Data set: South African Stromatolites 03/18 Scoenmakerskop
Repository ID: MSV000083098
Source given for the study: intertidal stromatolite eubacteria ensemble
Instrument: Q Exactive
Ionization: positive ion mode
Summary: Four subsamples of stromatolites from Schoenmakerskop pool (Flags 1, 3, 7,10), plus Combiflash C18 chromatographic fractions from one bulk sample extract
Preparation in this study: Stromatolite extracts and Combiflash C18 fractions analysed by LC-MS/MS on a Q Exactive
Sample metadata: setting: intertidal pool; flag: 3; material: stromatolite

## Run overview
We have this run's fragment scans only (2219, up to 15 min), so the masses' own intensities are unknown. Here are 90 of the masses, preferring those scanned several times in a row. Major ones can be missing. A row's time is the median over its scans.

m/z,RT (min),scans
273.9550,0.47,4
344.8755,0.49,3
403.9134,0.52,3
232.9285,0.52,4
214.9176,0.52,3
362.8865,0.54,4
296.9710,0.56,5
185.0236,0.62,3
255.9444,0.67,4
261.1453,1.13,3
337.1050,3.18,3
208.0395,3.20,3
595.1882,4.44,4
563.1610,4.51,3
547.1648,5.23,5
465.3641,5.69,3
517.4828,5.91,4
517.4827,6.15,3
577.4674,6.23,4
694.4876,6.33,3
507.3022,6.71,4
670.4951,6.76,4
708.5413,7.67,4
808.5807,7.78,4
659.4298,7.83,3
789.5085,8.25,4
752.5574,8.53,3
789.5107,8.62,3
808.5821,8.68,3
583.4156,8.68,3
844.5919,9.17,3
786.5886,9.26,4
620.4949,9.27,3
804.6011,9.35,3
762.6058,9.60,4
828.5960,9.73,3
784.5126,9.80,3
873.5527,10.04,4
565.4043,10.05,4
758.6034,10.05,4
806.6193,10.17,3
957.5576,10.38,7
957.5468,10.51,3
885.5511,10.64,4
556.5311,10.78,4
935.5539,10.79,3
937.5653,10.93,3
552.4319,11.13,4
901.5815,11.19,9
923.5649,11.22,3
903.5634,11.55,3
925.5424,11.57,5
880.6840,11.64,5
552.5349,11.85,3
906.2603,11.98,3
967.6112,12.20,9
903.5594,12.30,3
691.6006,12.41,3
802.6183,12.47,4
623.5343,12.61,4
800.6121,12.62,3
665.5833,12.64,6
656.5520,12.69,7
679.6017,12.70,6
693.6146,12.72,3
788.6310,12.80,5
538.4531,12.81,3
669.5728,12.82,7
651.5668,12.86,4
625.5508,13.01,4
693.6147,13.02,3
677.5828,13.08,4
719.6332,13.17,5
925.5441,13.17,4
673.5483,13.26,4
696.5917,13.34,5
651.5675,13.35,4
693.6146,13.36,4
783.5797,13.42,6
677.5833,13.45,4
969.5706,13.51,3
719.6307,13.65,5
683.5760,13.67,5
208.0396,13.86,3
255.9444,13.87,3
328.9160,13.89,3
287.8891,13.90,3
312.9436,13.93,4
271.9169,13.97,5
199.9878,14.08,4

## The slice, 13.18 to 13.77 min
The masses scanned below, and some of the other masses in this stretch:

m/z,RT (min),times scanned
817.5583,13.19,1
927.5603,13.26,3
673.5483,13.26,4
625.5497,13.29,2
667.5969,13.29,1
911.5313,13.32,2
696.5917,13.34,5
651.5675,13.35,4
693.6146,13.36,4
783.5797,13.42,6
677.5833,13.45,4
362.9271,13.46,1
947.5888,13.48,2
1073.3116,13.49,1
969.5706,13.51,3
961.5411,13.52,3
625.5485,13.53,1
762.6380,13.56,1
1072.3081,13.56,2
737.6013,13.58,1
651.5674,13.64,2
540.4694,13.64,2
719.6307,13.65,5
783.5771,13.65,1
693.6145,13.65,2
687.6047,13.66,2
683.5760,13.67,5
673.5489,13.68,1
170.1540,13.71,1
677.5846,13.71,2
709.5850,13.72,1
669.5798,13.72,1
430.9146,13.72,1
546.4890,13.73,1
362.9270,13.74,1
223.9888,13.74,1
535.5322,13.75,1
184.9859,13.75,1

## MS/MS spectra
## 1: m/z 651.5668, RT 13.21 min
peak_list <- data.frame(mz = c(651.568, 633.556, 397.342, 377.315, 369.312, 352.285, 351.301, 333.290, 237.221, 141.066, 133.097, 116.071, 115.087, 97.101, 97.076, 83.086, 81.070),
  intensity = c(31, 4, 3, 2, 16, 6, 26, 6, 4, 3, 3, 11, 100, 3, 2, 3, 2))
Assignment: Likely formula C39H74N2O5 ([M+H]+, ion C39H75N2O5+). Likely class: Carboxylic acids and derivatives.
Structure candidates for C39H74N2O5 [M+H]+, most likely first:
  CCCCCCCCC=CCCCCCCCC(=O)OC(CCCCCCCCCCCCC)CC(=O)NC(CCCN)C(=O)O (in silico) 0.09
  CCCCCCCCC=CCCCCCCCC(=O)OC(CCCCCCCC)CCCCCCC(=O)NC(CCCN)C(=O)O 0.07
  none of these 0.84
Peaks:
  115.087 = C5H11N2O+
  116.071 = C5H10NO2+
  333.290 = C21H37N2O+
  351.301 = C21H39N2O2+
  352.285 = C21H38NO3+
  369.312 = C21H41N2O3+
  633.556 = C39H73N2O4+ loss of H2O
  651.568 = C39H75N2O5+ (precursor)

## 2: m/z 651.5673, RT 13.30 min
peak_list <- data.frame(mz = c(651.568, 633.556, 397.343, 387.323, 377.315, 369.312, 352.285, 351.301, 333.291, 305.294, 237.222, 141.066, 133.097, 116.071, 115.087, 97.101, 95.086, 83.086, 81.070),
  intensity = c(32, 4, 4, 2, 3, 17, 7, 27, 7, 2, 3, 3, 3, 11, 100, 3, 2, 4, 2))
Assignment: Likely formula C39H74N2O5 ([M+H]+, ion C39H75N2O5+). Likely class: Carboxylic acids and derivatives.
Structure candidates for C39H74N2O5 [M+H]+, most likely first:
  CCCCCCCCC=CCCCCCCCC(=O)OC(CCCCCCCCCCCCC)CC(=O)NC(CCCN)C(=O)O (in silico) 0.09
  CCCCCCCCC=CCCCCCCCC(=O)OC(CCCCCCCC)CCCCCCC(=O)NC(CCCN)C(=O)O 0.07
  none of these 0.84
Peaks:
  115.087 = C5H11N2O+
  116.071 = C5H10NO2+
  333.291 = C21H37N2O+
  351.301 = C21H39N2O2+
  352.285 = C21H38NO3+
  369.312 = C21H41N2O3+
  633.556 = C39H73N2O4+ loss of H2O
  651.568 = C39H75N2O5+ (precursor)

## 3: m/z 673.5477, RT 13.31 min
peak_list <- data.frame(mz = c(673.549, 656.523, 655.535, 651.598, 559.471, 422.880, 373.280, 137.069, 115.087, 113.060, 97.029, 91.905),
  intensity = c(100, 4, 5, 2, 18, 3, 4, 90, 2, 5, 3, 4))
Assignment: Appears at about the same time as scan 1, and together they fit one molecule, C39H74N2O5, as [M+H]+ there and [M+Na]+ here. The ion is then C39H74N2NaO5+.
Structure candidates for C39H74N2O5 [M+Na]+, most likely first:
  CCCCCCCCC=CCCCCCCCC(=O)OC(CCCCCCCC)CCCCCCC(=O)NC(CCCN)C(=O)O 0.18
  CCCCCCCCC=CCCCCCCCC(=O)OC(CCCCCCC)CCCCCCCC(=O)NC(CCCN)C(=O)O (in silico) 0.03
  none of these 0.79
Peaks:
  113.060 = C6H9O2+
  137.069 = C5H10N2NaO+
  656.523 = C39H71NNaO5+ loss of NH3
  673.549 = C39H74N2NaO5+ (precursor)

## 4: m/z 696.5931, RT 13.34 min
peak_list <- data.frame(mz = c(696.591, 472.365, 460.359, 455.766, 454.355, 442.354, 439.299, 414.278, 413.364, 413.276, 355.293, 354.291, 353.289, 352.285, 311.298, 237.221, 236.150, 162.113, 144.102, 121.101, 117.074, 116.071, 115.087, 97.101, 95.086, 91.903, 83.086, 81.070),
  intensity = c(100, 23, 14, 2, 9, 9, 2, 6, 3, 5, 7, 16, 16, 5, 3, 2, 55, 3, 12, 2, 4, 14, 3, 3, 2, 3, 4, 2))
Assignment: By mass alone: 162.113 C7H16NO3+, 116.071 C5H10NO2+, 115.087 C5H11N2O+, 97.101 C7H13+, 83.086 C6H11+. No formula scored well. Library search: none.

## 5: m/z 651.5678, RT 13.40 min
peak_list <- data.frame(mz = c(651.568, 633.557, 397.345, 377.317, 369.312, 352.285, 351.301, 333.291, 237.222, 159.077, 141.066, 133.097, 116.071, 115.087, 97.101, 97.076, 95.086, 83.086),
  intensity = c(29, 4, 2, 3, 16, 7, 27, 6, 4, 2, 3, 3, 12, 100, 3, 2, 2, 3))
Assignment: Likely formula C39H74N2O5 ([M+H]+, ion C39H75N2O5+). Likely class: Carboxylic acids and derivatives.
Structure candidates for C39H74N2O5 [M+H]+, most likely first:
  CCCCCCCCC=CCCCCCCCC(=O)OC(CCCCCCCCCCCCC)CC(=O)NC(CCCN)C(=O)O (in silico) 0.09
  CCCCCCCCC=CCCCCCCCC(=O)OC(CCCCCCCC)CCCCCCC(=O)NC(CCCN)C(=O)O 0.07
  none of these 0.84
Peaks:
  115.087 = C5H11N2O+
  116.071 = C5H10NO2+
  333.291 = C21H37N2O+
  351.301 = C21H39N2O2+
  352.285 = C21H38NO3+
  369.312 = C21H41N2O3+
  651.568 = C39H75N2O5+ (precursor)

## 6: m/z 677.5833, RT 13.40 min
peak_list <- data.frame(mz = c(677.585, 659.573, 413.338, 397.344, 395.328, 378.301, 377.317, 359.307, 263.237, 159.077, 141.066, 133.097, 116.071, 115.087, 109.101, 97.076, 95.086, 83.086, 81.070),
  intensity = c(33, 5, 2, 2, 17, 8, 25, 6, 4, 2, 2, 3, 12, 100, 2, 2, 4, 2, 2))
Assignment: Likely formula C41H76N2O5 ([M+H]+, ion C41H77N2O5+). Likely class: Carboxylic acids and derivatives.
Structure candidates for C41H76N2O5 [M+H]+, most likely first:
  CCCCCCCCC=CCCCCCCCC(=O)OC(C=CCCCCCCCC)CCCCCCC(=O)NC(CCCN)C(=O)O 0.06
  CCCCCCCCC=CCCCCCCCC(=O)OC(CCCCCC=CCCCCCCCC)CC(=O)NC(CCCN)C(=O)O (in silico) 0.05
  none of these 0.89
Peaks:
  115.087 = C5H11N2O+
  116.071 = C5H10NO2+
  359.307 = C23H39N2O+
  377.317 = C23H41N2O2+
  378.301 = C23H40NO3+
  395.328 = C23H43N2O3+
  659.573 = C41H75N2O4+ loss of H2O
  677.585 = C41H77N2O5+ (precursor)

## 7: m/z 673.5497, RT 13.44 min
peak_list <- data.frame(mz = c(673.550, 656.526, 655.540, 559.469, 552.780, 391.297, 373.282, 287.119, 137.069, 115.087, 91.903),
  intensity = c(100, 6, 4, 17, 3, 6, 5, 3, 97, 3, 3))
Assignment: This mass peaks at the same time as that of scan 1, and together they fit one molecule, C39H74N2O5, as [M+H]+ there and [M+Na]+ here. So this ion is probably C39H74N2NaO5+.
Structure candidates for C39H74N2O5 [M+Na]+, most likely first:
  CCCCCCCCC=CCCCCCCCC(=O)OC(CCCCCCCC)CCCCCCC(=O)NC(CCCN)C(=O)O 0.18
  CCCCCCCCC=CCCCCCCCC(=O)OC(CCCCCCC)CCCCCCCC(=O)NC(CCCN)C(=O)O (in silico) 0.03
  none of these 0.79
Peaks:
  137.069 = C5H10N2NaO+
  373.282 = C21H38N2NaO2+
  391.297 = C23H39N2O3+
  559.469 = C34H64NaO4+ loss of C5H10N2O
  655.540 = C39H72N2NaO4+ loss of H2O
  656.526 = C39H71NNaO5+ loss of NH3
  673.550 = C39H74N2NaO5+ (precursor)

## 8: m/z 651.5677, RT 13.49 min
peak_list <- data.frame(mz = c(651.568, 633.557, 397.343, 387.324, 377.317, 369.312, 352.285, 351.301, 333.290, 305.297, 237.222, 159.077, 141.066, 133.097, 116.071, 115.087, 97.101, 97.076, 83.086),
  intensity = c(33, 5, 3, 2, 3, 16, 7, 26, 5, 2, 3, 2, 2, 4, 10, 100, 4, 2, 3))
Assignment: Likely formula C39H74N2O5 ([M+H]+, ion C39H75N2O5+). Likely class: Carboxylic acids and derivatives.
Structure candidates for C39H74N2O5 [M+H]+, most likely first:
  CCCCCCCCC=CCCCCCCCC(=O)OC(CCCCCCCCCCCCC)CC(=O)NC(CCCN)C(=O)O (in silico) 0.09
  CCCCCCCCC=CCCCCCCCC(=O)OC(CCCCCCCC)CCCCCCC(=O)NC(CCCN)C(=O)O 0.07
  none of these 0.84
Peaks:
  97.101 = C7H13+
  115.087 = C5H11N2O+
  116.071 = C5H10NO2+
  333.290 = C21H37N2O+
  351.301 = C21H39N2O2+
  352.285 = C21H38NO3+
  369.312 = C21H41N2O3+
  633.557 = C39H73N2O4+ loss of H2O
  651.568 = C39H75N2O5+ (precursor)

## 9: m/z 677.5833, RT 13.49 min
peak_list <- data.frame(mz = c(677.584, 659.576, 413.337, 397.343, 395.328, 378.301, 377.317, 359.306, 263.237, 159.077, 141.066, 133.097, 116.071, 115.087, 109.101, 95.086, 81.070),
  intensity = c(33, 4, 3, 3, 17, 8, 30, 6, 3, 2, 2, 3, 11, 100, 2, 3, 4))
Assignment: Likely formula C41H76N2O5 ([M+H]+, ion C41H77N2O5+). Likely class: Carboxylic acids and derivatives.
Structure candidates for C41H76N2O5 [M+H]+, most likely first:
  CCCCCCCCC=CCCCCCCCC(=O)OC(C=CCCCCCCCC)CCCCCCC(=O)NC(CCCN)C(=O)O 0.06
  CCCCCCCCC=CCCCCCCCC(=O)OC(CCCCCC=CCCCCCCCC)CC(=O)NC(CCCN)C(=O)O (in silico) 0.05
  none of these 0.89
Peaks:
  115.087 = C5H11N2O+
  116.071 = C5H10NO2+
  359.306 = C23H39N2O+
  377.317 = C23H41N2O2+
  378.301 = C23H40NO3+
  395.328 = C23H43N2O3+
  677.584 = C41H77N2O5+ (precursor)

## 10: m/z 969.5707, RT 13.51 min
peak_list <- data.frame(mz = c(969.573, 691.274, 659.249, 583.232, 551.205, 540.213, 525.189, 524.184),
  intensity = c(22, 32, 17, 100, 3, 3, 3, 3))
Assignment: Best ion formula, uncertain: C57H78N4NaO8+. Another ion of the same compound would help confirm this.
Peaks:
  659.249 = C36H36N4NaO7+
  969.573 = C57H78N4NaO8+ (precursor)

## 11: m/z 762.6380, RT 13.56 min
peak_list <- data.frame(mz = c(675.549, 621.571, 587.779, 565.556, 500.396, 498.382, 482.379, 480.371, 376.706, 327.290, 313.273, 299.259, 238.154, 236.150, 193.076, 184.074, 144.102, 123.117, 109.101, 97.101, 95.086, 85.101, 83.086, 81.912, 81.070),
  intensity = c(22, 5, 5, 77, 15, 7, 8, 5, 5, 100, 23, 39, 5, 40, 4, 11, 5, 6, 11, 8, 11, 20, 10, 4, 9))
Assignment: By mass alone: 144.102 C7H14NO2+, 123.117 C9H15+, 109.101 C8H13+, 97.101 C7H13+, 95.086 C7H11+, 85.101 C6H13+, 83.086 C6H11+, 81.070 C6H9+. No formula scored well. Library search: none.

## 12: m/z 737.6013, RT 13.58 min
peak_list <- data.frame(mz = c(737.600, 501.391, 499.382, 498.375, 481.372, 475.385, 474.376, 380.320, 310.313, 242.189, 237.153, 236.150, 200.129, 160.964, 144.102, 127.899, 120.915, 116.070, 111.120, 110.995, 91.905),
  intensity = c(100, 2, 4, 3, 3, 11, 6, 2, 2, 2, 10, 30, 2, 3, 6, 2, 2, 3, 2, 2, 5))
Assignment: By mass alone: 144.102 C7H14NO2+, 116.070 C5H10NO2+. No formula scored well. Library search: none.

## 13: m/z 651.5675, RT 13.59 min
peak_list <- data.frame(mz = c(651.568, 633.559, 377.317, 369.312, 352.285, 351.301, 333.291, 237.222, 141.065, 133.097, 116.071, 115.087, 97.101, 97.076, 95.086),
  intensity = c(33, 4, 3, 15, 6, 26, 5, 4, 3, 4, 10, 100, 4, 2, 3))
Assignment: Likely formula C39H74N2O5 ([M+H]+, ion C39H75N2O5+). Likely class: Carboxylic acids and derivatives.
Structure candidates for C39H74N2O5 [M+H]+, most likely first:
  CCCCCCCCC=CCCCCCCCC(=O)OC(CCCCCCCCCCCCC)CC(=O)NC(CCCN)C(=O)O (in silico) 0.09
  CCCCCCCCC=CCCCCCCCC(=O)OC(CCCCCCCC)CCCCCCC(=O)NC(CCCN)C(=O)O 0.07
  none of these 0.84
Peaks:
  115.087 = C5H11N2O+
  116.071 = C5H10NO2+
  333.291 = C21H37N2O+
  351.301 = C21H39N2O2+
  352.285 = C21H38NO3+
  369.312 = C21H41N2O3+
  651.568 = C39H75N2O5+ (precursor)

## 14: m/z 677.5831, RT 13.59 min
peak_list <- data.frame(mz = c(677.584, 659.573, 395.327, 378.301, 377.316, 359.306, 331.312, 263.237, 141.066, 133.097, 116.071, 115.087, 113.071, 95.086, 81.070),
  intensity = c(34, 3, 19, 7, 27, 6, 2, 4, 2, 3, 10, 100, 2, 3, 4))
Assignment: Likely formula C41H76N2O5 ([M+H]+, ion C41H77N2O5+). Likely class: Carboxylic acids and derivatives.
Structure candidates for C41H76N2O5 [M+H]+, most likely first:
  CCCCCCCCC=CCCCCCCCC(=O)OC(C=CCCCCCCCC)CCCCCCC(=O)NC(CCCN)C(=O)O 0.06
  CCCCCCCCC=CCCCCCCCC(=O)OC(CCCCCC=CCCCCCCCC)CC(=O)NC(CCCN)C(=O)O (in silico) 0.05
  none of these 0.89
Peaks:
  115.087 = C5H11N2O+
  116.071 = C5H10NO2+
  359.306 = C23H39N2O+
  377.316 = C23H41N2O2+
  378.301 = C23H40NO3+
  395.327 = C23H43N2O3+
  677.584 = C41H77N2O5+ (precursor)

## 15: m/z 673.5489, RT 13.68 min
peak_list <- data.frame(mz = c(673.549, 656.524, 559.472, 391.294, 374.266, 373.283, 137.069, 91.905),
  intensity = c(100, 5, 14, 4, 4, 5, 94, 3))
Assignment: Comes out with scan 13, and together they fit one molecule, C39H74N2O5, as [M+H]+ there and [M+Na]+ here. The ion is then C39H74N2NaO5+.
Peaks:
  137.069 = C5H10N2NaO+
  373.283 = C21H38N2NaO2+
  656.524 = C39H71NNaO5+ loss of NH3
  673.549 = C39H74N2NaO5+ (precursor)

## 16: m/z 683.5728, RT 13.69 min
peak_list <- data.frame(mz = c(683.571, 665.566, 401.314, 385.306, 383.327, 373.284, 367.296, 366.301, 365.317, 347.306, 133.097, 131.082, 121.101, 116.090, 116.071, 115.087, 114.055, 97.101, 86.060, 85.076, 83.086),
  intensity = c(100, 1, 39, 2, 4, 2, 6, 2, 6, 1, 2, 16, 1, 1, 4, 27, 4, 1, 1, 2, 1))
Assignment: By mass alone: 133.097 C5H13N2O2+, 131.082 C5H11N2O2+, 116.071 C5H10NO2+, 115.087 C5H11N2O+, 114.055 C5H8NO2+. No formula scored well. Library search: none.

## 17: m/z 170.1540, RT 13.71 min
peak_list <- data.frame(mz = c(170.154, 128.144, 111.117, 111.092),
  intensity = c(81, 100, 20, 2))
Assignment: Likely formula C10H19NO ([M+H]+, ion C10H20NO+).
Peaks:
  111.117 = C8H15+ loss of C2H5NO
  128.144 = C8H18N+ loss of C2H2O
  170.154 = C10H20NO+ (precursor)

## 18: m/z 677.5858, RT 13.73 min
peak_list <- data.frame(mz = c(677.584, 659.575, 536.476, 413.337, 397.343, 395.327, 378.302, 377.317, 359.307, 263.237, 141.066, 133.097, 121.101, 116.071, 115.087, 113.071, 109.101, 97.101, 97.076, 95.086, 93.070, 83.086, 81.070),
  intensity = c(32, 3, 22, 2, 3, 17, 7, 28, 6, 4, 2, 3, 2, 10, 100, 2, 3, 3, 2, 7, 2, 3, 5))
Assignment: Likely formula C41H76N2O5 ([M+H]+, ion C41H77N2O5+). Likely class: Carboxylic acids and derivatives.
Structure candidates for C41H76N2O5 [M+H]+, most likely first:
  CCCCCCCCC=CCCCCCCCC(=O)OC(C=CCCCCCCCC)CCCCCCC(=O)NC(CCCN)C(=O)O 0.06
  CCCCCCCCC=CCCCCCCCC(=O)OC(CCCCCC=CCCCCCCCC)CC(=O)NC(CCCN)C(=O)O (in silico) 0.05
  none of these 0.89
Peaks:
  81.070 = C6H9+
  95.086 = C7H11+
  115.087 = C5H11N2O+
  116.071 = C5H10NO2+
  263.237 = C18H31O+
  359.307 = C23H39N2O+
  377.317 = C23H41N2O2+
  378.302 = C23H40NO3+
  395.327 = C23H43N2O3+
  677.584 = C41H77N2O5+ (precursor)

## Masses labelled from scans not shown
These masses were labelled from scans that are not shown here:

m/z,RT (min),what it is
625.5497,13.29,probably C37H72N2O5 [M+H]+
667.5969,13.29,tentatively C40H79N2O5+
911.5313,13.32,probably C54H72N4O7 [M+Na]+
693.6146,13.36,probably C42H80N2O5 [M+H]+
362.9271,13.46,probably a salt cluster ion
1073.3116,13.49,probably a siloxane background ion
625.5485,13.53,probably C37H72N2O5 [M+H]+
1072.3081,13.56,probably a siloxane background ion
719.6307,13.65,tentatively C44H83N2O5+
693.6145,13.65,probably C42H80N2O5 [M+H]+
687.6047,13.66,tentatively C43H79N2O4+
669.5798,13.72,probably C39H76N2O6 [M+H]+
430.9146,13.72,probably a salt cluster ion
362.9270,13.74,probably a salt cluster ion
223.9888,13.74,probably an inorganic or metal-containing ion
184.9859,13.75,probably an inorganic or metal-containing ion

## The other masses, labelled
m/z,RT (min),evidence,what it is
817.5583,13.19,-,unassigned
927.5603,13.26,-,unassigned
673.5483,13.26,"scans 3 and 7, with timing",probably [M+Na]+ of the molecule that gives 651.5675 (C39H74N2O5)
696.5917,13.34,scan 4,unassigned
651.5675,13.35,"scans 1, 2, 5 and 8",probably C39H74N2O5 [M+H]+
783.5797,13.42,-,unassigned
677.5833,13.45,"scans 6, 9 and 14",probably C41H76N2O5 [M+H]+
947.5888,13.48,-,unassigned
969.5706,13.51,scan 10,tentatively C57H78N4NaO8+
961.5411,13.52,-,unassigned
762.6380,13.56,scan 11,unassigned
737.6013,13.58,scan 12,unassigned
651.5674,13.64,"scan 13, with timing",probably [M+H]+ of the molecule that gives 673.5489 (C39H74N2O5)
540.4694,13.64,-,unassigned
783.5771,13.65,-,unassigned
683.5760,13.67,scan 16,unassigned
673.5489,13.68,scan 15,probably C39H74N2O5 [M+Na]+
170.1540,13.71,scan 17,probably C10H19NO [M+H]+
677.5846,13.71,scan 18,probably C41H76N2O5 [M+H]+
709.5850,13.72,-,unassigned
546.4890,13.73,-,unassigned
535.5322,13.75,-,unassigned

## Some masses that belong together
- At 13.35 min, 2 masses probably come from one molecule, C39H74N2O5: 651.5675 [M+H]+ and 673.5483 [M+Na]+.
- At 13.68 min, 2 masses probably come from one molecule, C39H74N2O5: 673.5489 [M+Na]+ and 651.5674 [M+H]+.